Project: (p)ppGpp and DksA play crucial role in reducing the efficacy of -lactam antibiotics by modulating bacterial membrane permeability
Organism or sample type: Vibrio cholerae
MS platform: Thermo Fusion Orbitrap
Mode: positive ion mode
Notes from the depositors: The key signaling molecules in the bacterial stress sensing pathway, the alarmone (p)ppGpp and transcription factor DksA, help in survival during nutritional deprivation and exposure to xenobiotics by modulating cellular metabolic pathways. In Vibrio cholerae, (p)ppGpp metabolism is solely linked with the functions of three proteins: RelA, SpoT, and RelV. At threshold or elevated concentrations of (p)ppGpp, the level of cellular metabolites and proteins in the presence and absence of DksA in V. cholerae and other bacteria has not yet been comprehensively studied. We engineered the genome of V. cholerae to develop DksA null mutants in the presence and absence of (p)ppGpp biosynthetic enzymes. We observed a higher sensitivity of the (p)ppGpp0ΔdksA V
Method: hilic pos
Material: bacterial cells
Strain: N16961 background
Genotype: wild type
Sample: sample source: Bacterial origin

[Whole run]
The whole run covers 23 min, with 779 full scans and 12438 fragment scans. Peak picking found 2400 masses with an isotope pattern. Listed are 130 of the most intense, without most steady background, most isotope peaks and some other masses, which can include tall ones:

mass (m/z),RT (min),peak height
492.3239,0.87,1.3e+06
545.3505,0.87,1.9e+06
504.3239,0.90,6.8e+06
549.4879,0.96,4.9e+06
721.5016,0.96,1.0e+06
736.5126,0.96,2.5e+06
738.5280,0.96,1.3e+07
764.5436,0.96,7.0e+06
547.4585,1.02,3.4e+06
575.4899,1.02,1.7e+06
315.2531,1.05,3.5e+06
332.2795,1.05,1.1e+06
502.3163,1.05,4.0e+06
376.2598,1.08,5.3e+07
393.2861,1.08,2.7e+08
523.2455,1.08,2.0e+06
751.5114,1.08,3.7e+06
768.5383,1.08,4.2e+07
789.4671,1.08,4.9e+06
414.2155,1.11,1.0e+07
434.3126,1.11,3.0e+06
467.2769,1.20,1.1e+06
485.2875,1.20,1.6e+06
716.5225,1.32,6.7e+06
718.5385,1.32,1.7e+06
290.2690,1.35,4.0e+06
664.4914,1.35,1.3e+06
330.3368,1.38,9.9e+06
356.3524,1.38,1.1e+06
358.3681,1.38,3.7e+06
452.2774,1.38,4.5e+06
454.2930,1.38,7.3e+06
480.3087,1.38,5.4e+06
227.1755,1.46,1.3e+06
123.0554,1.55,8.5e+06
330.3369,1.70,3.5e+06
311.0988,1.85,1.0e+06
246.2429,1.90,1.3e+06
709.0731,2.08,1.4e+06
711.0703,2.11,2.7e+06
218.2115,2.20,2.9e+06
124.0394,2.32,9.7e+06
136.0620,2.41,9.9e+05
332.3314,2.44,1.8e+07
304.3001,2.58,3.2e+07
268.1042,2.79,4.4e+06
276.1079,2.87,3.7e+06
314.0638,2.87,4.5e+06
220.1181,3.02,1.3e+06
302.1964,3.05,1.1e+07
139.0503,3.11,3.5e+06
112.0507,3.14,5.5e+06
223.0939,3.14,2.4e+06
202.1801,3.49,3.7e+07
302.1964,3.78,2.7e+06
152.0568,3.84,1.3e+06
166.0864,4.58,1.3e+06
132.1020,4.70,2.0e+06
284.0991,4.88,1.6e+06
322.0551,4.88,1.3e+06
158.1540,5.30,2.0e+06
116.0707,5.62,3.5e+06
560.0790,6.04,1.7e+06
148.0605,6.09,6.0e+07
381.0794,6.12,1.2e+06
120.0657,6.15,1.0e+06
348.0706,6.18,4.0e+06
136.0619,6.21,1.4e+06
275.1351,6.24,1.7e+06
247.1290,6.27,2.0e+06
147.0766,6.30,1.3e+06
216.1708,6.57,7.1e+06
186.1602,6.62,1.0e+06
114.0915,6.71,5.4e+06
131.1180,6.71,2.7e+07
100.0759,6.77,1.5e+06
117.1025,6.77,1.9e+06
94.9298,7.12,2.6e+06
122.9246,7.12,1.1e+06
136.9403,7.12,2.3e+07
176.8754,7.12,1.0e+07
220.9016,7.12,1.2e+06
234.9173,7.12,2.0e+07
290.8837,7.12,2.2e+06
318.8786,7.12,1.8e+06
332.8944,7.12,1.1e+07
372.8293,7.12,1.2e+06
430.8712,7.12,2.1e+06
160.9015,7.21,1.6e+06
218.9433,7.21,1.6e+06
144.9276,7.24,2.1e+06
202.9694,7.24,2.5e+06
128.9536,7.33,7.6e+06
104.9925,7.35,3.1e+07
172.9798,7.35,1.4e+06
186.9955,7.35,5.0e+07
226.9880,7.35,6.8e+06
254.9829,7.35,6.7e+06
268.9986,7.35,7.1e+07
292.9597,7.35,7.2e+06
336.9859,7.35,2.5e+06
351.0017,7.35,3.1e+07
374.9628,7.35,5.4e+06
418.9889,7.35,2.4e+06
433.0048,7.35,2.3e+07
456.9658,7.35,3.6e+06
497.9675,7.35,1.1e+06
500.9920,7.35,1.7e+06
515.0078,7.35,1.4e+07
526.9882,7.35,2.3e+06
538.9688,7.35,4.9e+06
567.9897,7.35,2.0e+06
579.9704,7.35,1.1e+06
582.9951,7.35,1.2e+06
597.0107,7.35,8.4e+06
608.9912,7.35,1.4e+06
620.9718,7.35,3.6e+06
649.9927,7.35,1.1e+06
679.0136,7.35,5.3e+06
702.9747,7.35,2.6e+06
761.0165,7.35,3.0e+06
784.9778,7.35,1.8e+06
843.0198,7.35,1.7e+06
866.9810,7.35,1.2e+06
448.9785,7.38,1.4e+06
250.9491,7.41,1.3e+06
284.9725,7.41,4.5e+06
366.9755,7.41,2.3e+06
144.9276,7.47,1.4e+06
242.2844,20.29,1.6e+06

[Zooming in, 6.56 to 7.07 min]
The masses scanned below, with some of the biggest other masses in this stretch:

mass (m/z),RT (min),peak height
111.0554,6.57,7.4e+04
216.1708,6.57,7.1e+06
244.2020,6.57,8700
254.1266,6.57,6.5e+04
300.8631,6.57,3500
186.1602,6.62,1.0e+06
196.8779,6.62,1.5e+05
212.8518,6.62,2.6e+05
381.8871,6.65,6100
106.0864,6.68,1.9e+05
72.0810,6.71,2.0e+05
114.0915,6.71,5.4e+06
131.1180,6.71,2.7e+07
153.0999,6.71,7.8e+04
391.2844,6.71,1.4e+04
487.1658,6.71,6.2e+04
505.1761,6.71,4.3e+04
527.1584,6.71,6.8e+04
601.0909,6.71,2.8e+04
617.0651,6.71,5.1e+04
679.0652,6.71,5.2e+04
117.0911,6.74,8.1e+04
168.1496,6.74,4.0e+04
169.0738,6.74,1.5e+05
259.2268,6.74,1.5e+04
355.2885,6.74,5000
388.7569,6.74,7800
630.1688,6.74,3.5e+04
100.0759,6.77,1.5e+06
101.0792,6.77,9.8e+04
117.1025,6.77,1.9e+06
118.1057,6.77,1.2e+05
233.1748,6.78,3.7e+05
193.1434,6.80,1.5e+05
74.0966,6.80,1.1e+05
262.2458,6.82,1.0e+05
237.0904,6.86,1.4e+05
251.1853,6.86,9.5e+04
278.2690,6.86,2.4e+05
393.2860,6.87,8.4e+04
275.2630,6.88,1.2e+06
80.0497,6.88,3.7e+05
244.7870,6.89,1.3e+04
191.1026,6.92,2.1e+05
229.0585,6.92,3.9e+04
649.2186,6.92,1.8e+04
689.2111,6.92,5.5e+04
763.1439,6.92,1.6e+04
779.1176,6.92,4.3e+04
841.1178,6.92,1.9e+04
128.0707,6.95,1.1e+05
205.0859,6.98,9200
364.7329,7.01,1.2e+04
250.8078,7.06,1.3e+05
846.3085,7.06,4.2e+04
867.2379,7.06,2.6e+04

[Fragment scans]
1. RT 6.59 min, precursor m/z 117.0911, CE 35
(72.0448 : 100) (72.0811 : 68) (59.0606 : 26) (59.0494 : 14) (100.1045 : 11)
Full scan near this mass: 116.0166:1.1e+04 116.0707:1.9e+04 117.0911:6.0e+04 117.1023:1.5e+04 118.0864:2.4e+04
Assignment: C6H13O2+; most likely C6H12O2 as [M+H]+. No structure assigned. Some main peaks are unassigned, so the spectrum may be mixed.

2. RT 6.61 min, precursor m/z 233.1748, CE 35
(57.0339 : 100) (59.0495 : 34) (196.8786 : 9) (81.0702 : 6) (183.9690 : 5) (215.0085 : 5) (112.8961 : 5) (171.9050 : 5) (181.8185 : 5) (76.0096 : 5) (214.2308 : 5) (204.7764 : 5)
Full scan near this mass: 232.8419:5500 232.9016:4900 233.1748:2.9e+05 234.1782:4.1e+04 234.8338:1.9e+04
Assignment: Ion formula C12H25O4+; adduct and structure open. A better scan would help confirm this.
Peaks: 57.0339: C3H5O+; 59.0495: C3H7O+; 81.0702: C6H9+

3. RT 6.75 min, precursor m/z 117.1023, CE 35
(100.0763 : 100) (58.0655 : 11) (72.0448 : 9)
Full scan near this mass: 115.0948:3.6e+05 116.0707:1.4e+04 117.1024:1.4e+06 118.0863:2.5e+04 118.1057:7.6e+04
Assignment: C5H13N2O+; most likely C5H12N2O as [M+H]+. No structure assigned.
Peaks: 58.0655: C3H8N+ loss of C2H5NO; 72.0448: C3H6NO+ loss of C2H7N; 100.0763: C5H10NO+ loss of NH3
Ranked candidates for C5H12N2O [M+H]+: 0.36 N-monoacetylalkane-alpha,omega-diamine, CC(=O)NCCCN; 0.07 N-(3-aminopropyl)-N-methylformamide, CN(C=O)CCCN; 0.57 not listed

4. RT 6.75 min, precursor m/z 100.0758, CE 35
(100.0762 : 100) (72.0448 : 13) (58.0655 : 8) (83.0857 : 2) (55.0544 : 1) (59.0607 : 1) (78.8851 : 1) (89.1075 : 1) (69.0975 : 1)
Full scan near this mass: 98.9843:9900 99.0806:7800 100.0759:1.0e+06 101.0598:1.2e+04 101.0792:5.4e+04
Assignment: Elutes with scan 3, and together they fit one molecule, C5H12N2O, as [M+H]+ there and [M+H-NH3]+ here. So this ion is probably C5H10NO+.
Peaks: 55.0544: C4H7+ loss of CH3NO; 58.0655: C3H8N+ loss of C2H2O; 72.0448: C3H6NO+ loss of C2H4; 100.0762: C5H10NO+ precursor

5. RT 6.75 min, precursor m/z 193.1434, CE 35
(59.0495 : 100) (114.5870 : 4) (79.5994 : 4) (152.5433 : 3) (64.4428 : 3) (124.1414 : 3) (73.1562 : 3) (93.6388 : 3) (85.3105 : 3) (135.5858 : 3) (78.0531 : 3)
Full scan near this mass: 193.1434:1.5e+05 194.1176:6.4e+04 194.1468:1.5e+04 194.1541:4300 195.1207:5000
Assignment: Ion formula C9H21O4+; adduct and structure open.
Peaks: 59.0495: C3H7O+

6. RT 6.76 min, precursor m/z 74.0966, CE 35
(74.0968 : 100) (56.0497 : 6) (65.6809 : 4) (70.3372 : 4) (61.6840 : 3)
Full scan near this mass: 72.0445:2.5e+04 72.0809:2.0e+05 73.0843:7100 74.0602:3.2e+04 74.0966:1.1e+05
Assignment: Ion formula C4H12N+; adduct and structure open. A better scan would help confirm this.

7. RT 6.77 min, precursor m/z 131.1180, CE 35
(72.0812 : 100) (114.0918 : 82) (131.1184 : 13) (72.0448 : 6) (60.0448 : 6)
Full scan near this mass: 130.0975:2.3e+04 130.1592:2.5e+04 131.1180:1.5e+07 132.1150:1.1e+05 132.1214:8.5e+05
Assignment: Likely N-acetylputrescine, CC(=O)NCCCCN (C6H14N2O, [M+H]+). Class: Carboximidic acids and derivatives.
Peaks: 60.0448: C2H6NO+ loss of C4H9N; 72.0448: C3H6NO+ loss of C3H9N; 72.0812: C4H10N+ (*CCCCN); 114.0918: C6H12NO+ loss of NH3; 131.1184: C6H15N2O+ precursor
Ranked candidates for C6H14N2O [M+H]+: 0.83 N-acetylputrescine, CC(=O)NCCCCN; 0.17 not listed

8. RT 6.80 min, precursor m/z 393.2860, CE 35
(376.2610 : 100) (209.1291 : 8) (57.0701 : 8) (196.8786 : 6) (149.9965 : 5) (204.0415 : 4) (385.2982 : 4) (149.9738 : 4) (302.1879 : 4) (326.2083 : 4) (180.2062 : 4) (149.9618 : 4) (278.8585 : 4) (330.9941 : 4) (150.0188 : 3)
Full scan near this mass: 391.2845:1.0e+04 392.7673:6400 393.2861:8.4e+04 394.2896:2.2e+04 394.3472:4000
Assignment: C21H37N4O3+; most likely C21H33N3O3 as [M+NH4]+. No structure assigned. Class: Benzene and substituted derivatives.
Peaks: 57.0701: C4H9+; 209.1291: C11H17N2O2+; 376.2610: C21H34N3O3+ loss of NH3
Ranked candidates for C21H33N3O3 [M+NH4]+: 0.35 CC(C)(C)C(=O)Nc1cc(NC(=O)C(C)(C)C)cc(NC(=O)C(C)(C)C)c1; 0.65 not listed

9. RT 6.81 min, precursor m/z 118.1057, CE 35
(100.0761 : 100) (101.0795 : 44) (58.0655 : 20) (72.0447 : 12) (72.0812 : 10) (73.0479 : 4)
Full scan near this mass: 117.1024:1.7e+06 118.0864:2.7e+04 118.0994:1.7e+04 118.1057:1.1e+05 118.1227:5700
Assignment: C5H13N2O+; most likely C5H12N2O as [M+H]+. No structure assigned. The selected precursor is its M+1 isotope peak.

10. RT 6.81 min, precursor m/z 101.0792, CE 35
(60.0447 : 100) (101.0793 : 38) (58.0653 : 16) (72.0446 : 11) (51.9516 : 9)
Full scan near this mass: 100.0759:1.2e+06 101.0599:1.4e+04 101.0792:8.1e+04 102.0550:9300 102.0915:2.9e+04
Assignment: Ion formula C5H10NO+; adduct and structure open. The selected precursor is its M+1 isotope peak.

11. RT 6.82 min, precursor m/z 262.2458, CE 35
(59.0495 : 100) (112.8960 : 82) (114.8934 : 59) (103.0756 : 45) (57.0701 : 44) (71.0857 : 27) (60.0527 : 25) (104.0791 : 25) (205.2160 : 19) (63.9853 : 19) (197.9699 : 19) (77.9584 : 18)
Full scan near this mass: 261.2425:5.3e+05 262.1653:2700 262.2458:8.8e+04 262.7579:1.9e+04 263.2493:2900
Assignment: Ion formula C15H33O3+; adduct and structure open. The selected precursor is its M+1 isotope peak.

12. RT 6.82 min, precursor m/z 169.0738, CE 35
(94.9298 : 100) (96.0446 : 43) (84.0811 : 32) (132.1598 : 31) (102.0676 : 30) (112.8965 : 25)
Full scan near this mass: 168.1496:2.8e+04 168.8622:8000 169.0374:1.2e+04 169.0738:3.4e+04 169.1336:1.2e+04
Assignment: Elutes with scan 7, and the two masses fit one molecule, C6H14N2O, as [M+H]+ there and [M+K]+ here. That would make the ion C6H14KN2O+.

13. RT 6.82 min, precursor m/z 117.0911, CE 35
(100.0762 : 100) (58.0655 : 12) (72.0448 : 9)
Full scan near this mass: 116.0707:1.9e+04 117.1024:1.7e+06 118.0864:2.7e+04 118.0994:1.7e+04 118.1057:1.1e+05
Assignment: C6H13O2+; most likely C6H12O2 as [M+H]+. No structure assigned. Some main peaks are unassigned, so the spectrum may be mixed. The spectrum may be mixed.

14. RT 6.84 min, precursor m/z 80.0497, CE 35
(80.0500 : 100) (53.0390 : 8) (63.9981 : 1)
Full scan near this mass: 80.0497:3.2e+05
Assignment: Ion formula C5H6N+; adduct and structure open. The spectrum may be mixed.
Peaks: 53.0390: C4H5+ loss of HCN; 80.0500: C5H6N+ precursor

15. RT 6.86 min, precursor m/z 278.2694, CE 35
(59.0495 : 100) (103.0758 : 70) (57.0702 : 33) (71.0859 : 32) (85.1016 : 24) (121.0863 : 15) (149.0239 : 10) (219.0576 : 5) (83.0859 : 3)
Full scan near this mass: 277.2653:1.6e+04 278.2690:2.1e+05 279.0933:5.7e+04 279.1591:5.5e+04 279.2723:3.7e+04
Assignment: Tentatively 1-[2-(2-methoxyethoxy)ethoxy]decane, CCCCCCCCCCOCCOCCOC or a related isomer (C15H32O3, [M+NH4]+). Class: Organooxygen compounds.
Peaks: 57.0702: C4H9+; 59.0495: C3H7O+; 71.0859: C5H11+; 85.1016: C6H13+; 103.0758: C5H11O2+; 121.0863: C5H13O3+

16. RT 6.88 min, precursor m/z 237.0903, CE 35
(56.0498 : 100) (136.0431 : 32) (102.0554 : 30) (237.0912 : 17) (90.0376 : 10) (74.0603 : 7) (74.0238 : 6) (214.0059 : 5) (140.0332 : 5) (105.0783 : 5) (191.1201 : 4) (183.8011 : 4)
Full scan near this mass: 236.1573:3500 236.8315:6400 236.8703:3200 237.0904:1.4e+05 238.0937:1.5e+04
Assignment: C8H17N2O4S+; most likely C8H16N2O4S as [M+H]+. No structure assigned. Class: Carboxylic acids and derivatives.
Peaks: 56.0498: C3H6N+; 74.0238: C2H4NO2+; 74.0603: C3H8NO+; 90.0376: C3H8NS+; 102.0554: C4H8NO2+; 136.0431: C4H10NO2S+; 237.0912: C8H17N2O4S+ precursor
Ranked candidates for C8H16N2O4S [M+H]+: 0.46 homolanthionine, NC(CCSCCC(N)C(=O)O)C(=O)O; 0.54 not listed

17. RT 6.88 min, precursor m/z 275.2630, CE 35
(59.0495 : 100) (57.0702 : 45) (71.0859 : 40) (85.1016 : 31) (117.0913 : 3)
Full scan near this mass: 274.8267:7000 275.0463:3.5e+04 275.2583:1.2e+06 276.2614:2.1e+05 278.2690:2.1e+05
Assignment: Small ions: 71.0859 C5H11+, 59.0495 C3H7O+, 57.0702 C4H9+.

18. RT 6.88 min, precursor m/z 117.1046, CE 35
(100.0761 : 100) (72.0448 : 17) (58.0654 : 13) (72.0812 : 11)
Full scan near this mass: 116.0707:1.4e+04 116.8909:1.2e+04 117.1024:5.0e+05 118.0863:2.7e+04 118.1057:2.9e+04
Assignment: Small ions: 100.0761 C5H10NO+, 72.0812 C4H10N+, 72.0448 C3H6NO+.

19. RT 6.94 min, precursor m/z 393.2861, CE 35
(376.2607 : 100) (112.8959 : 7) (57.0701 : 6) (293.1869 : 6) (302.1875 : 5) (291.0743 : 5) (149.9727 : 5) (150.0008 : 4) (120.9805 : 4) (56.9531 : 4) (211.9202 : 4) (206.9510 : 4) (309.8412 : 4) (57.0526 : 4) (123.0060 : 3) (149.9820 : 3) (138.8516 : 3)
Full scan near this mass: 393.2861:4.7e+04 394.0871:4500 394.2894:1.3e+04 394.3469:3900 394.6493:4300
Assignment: Best ion formula, uncertain: C21H37N4O3+.
Peaks: 57.0701: C4H9+; 293.1869: C16H25N2O3+; 376.2607: C21H34N3O3+ loss of NH3

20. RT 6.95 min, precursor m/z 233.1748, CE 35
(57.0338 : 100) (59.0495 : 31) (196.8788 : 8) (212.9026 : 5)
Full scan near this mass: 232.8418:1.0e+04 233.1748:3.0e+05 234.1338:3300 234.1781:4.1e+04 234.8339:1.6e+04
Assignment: Best ion formula, uncertain: C12H25O4+.
Peaks: 57.0338: C3H5O+; 59.0495: C3H7O+

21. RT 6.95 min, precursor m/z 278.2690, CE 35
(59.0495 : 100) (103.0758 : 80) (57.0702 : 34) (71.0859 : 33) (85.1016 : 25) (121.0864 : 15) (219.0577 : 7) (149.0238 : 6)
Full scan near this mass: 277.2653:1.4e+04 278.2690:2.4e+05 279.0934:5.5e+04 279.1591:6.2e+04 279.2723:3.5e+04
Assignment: Tentatively 1-[2-(2-methoxyethoxy)ethoxy]decane, CCCCCCCCCCOCCOCCOC or a related isomer (C15H32O3, [M+NH4]+). Class: Organooxygen compounds.
Peaks: 57.0702: C4H9+; 59.0495: C3H7O+; 71.0859: C5H11+; 85.1016: C6H13+; 103.0758: C5H11O2+; 121.0864: C5H13O3+

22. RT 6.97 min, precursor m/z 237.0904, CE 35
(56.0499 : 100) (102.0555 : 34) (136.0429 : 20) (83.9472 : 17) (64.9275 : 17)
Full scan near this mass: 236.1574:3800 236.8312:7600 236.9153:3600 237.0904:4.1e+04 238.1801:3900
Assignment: C8H17N2O4S+; most likely C8H16N2O4S as [M+H]+. No structure assigned. Class: Carboxylic acids and derivatives.
Peaks: 56.0499: C3H6N+; 102.0555: C4H8NO2+; 136.0429: C4H10NO2S+
Ranked candidates for C8H16N2O4S [M+H]+: 0.44 homolanthionine, NC(CCSCCC(N)C(=O)O)C(=O)O; 0.56 not listed

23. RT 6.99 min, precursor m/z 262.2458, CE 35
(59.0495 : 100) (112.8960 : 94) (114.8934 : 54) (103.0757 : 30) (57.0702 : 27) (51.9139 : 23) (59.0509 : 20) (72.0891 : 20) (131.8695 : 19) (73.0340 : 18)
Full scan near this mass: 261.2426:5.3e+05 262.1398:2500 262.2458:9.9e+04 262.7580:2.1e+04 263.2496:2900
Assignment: Ion formula C15H33O3+; adduct and structure open. The selected precursor is its M+1 isotope peak.

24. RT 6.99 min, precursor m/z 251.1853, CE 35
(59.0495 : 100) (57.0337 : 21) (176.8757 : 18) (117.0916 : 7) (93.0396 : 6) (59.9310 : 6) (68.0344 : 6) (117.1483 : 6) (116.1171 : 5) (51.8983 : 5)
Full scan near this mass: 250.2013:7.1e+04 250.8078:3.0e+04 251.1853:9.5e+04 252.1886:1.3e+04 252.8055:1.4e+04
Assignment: [M+H]+ of C12H26O5; best candidate, uncertain: Tetrapropylene glycol, CC(O)COC(C)COC(C)COC(C)CO. A better scan would help confirm this.
Peaks: 57.0337: C3H5O+; 59.0495: C3H7O+; 117.0916: C6H13O2+
Ranked candidates for C12H26O5 [M+H]+: 0.59 Tetrapropylene glycol, CC(O)COC(C)COC(C)COC(C)CO; 0.03 CC(O)COC(C)COCC(C)OCC(C)O; 0.38 not listed

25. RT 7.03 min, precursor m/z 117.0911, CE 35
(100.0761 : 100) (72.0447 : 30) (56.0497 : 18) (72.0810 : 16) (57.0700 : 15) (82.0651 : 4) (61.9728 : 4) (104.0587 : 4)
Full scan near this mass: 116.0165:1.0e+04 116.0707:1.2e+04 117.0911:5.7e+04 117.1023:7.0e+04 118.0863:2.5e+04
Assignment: C6H13O2+; most likely C6H12O2 as [M+H]+. No structure assigned. Some main peaks are unassigned, so the spectrum may be mixed. The spectrum may be mixed.

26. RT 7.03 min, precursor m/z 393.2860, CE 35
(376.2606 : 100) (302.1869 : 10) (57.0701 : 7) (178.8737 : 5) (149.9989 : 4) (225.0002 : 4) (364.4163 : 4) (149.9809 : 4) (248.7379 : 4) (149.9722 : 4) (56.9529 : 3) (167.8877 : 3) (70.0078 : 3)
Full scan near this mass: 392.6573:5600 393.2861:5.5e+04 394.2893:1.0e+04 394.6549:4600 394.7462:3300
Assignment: [M+NH4]+ of C21H33N3O3; best candidate, uncertain: CC(C)(C)C(=O)Nc1cc(NC(=O)C(C)(C)C)cc(NC(=O)C(C)(C)C)c1. Class: Benzene and substituted derivatives. A better scan would help confirm this.
Peaks: 57.0701: C4H9+; 376.2606: C21H34N3O3+ loss of NH3
Ranked candidates for C21H33N3O3 [M+NH4]+: 0.56 CC(C)(C)C(=O)Nc1cc(NC(=O)C(C)(C)C)cc(NC(=O)C(C)(C)C)c1; 0.44 not listed

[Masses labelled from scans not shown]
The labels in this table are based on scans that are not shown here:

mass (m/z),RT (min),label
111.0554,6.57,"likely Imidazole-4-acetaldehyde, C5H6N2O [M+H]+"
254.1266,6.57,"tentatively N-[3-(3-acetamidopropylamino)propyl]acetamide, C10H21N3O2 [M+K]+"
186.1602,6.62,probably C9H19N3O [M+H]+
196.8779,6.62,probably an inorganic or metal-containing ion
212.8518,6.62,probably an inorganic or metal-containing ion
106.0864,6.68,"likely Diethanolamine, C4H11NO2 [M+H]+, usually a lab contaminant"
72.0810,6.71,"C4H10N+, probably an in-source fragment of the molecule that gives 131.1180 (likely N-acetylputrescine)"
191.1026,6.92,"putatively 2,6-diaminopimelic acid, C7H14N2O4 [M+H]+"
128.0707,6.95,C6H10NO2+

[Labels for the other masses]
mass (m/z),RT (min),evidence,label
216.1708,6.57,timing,probably [M+H]+ of the molecule that gives 254.1266 (C10H21N3O2)
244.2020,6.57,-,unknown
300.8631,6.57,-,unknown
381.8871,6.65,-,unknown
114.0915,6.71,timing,probably [M+H-NH3]+ of the molecule that gives 131.1180 (likely N-acetylputrescine)
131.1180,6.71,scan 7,"likely N-acetylputrescine, C6H14N2O [M+H]+"
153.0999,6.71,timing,probably [M+Na]+ of the molecule that gives 131.1180 (likely N-acetylputrescine)
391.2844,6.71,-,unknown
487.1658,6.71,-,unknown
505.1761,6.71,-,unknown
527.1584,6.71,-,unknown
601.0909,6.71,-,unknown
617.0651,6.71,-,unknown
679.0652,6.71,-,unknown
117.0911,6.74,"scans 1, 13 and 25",probably C6H12O2 [M+H]+ (the spectrum may be mixed)
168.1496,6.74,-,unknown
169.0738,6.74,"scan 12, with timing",probably [M+K]+ of the molecule that gives 131.1180 (likely N-acetylputrescine)
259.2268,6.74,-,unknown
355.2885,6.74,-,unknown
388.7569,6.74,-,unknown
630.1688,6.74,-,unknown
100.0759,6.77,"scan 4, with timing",probably [M+H-NH3]+ of the molecule that gives 117.1025 (C5H12N2O)
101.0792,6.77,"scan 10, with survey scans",probably an isotope peak of 100.0759
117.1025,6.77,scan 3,probably C5H12N2O [M+H]+
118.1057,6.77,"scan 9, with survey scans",probably an isotope peak of 117.1025
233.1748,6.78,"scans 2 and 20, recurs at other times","probably C12H25O4+ (perhaps background, or a peak's tail)"
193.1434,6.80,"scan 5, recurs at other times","C9H21O4+ (perhaps background, or a peak's tail)"
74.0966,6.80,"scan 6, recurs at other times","probably C4H12N+ (perhaps background, or a peak's tail)"
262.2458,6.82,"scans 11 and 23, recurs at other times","perhaps an isotope peak of C15H33O3+ (perhaps background, or a peak's tail)"
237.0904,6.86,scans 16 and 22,probably C8H16N2O4S [M+H]+
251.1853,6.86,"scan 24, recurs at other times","tentatively Tetrapropylene glycol, C12H26O5 [M+H]+, usually a lab contaminant (perhaps background, or a peak's tail)"
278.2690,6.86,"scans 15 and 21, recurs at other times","tentatively 1-[2-(2-methoxyethoxy)ethoxy]decane or an isomer, C15H32O3 [M+NH4]+, usually a lab contaminant (perhaps background, or a peak's tail)"
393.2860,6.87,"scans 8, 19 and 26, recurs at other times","tentatively CC(C)(C)C(=O)Nc1cc(NC(=O)C(C)(C)C)cc(NC(=O)C(C)(C)C)c1, C21H33N3O3 [M+NH4]+, usually a lab contaminant (perhaps background, or a peak's tail)"
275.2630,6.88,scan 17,unknown
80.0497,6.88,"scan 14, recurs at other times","C5H6N+ (the spectrum may be mixed) (perhaps background, or a peak's tail)"
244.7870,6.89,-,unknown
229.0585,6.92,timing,"probably [M+K]+ of the molecule that gives 191.1026 (putatively 2,6-diaminopimelic acid)"
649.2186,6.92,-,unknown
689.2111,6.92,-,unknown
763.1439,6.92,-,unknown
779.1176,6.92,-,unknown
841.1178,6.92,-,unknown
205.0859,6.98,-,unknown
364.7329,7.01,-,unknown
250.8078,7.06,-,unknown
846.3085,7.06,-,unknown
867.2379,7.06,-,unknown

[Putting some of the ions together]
- At 6.57 min, 2 masses probably come from one molecule, tentatively N-[3-(3-acetamidopropylamino)propyl]acetamide (C10H21N3O2): 254.1266 [M+K]+ and 216.1708 [M+H]+.
- At 6.71 min, 5 masses probably come from one molecule, likely N-acetylputrescine (C6H14N2O): 131.1180 [M+H]+, 153.0999 [M+Na]+, 169.0738 [M+K]+, 114.0915 [M+H-NH3]+ and 72.0810 fragment.
- At 6.77 min, 2 masses probably come from one molecule, C5H12N2O: 117.1025 [M+H]+ and 100.0759 [M+H-NH3]+.
- At 6.92 min, 2 masses probably come from one molecule, putatively 2,6-diaminopimelic acid (C7H14N2O4): 191.1026 [M+H]+ and 229.0585 [M+K]+.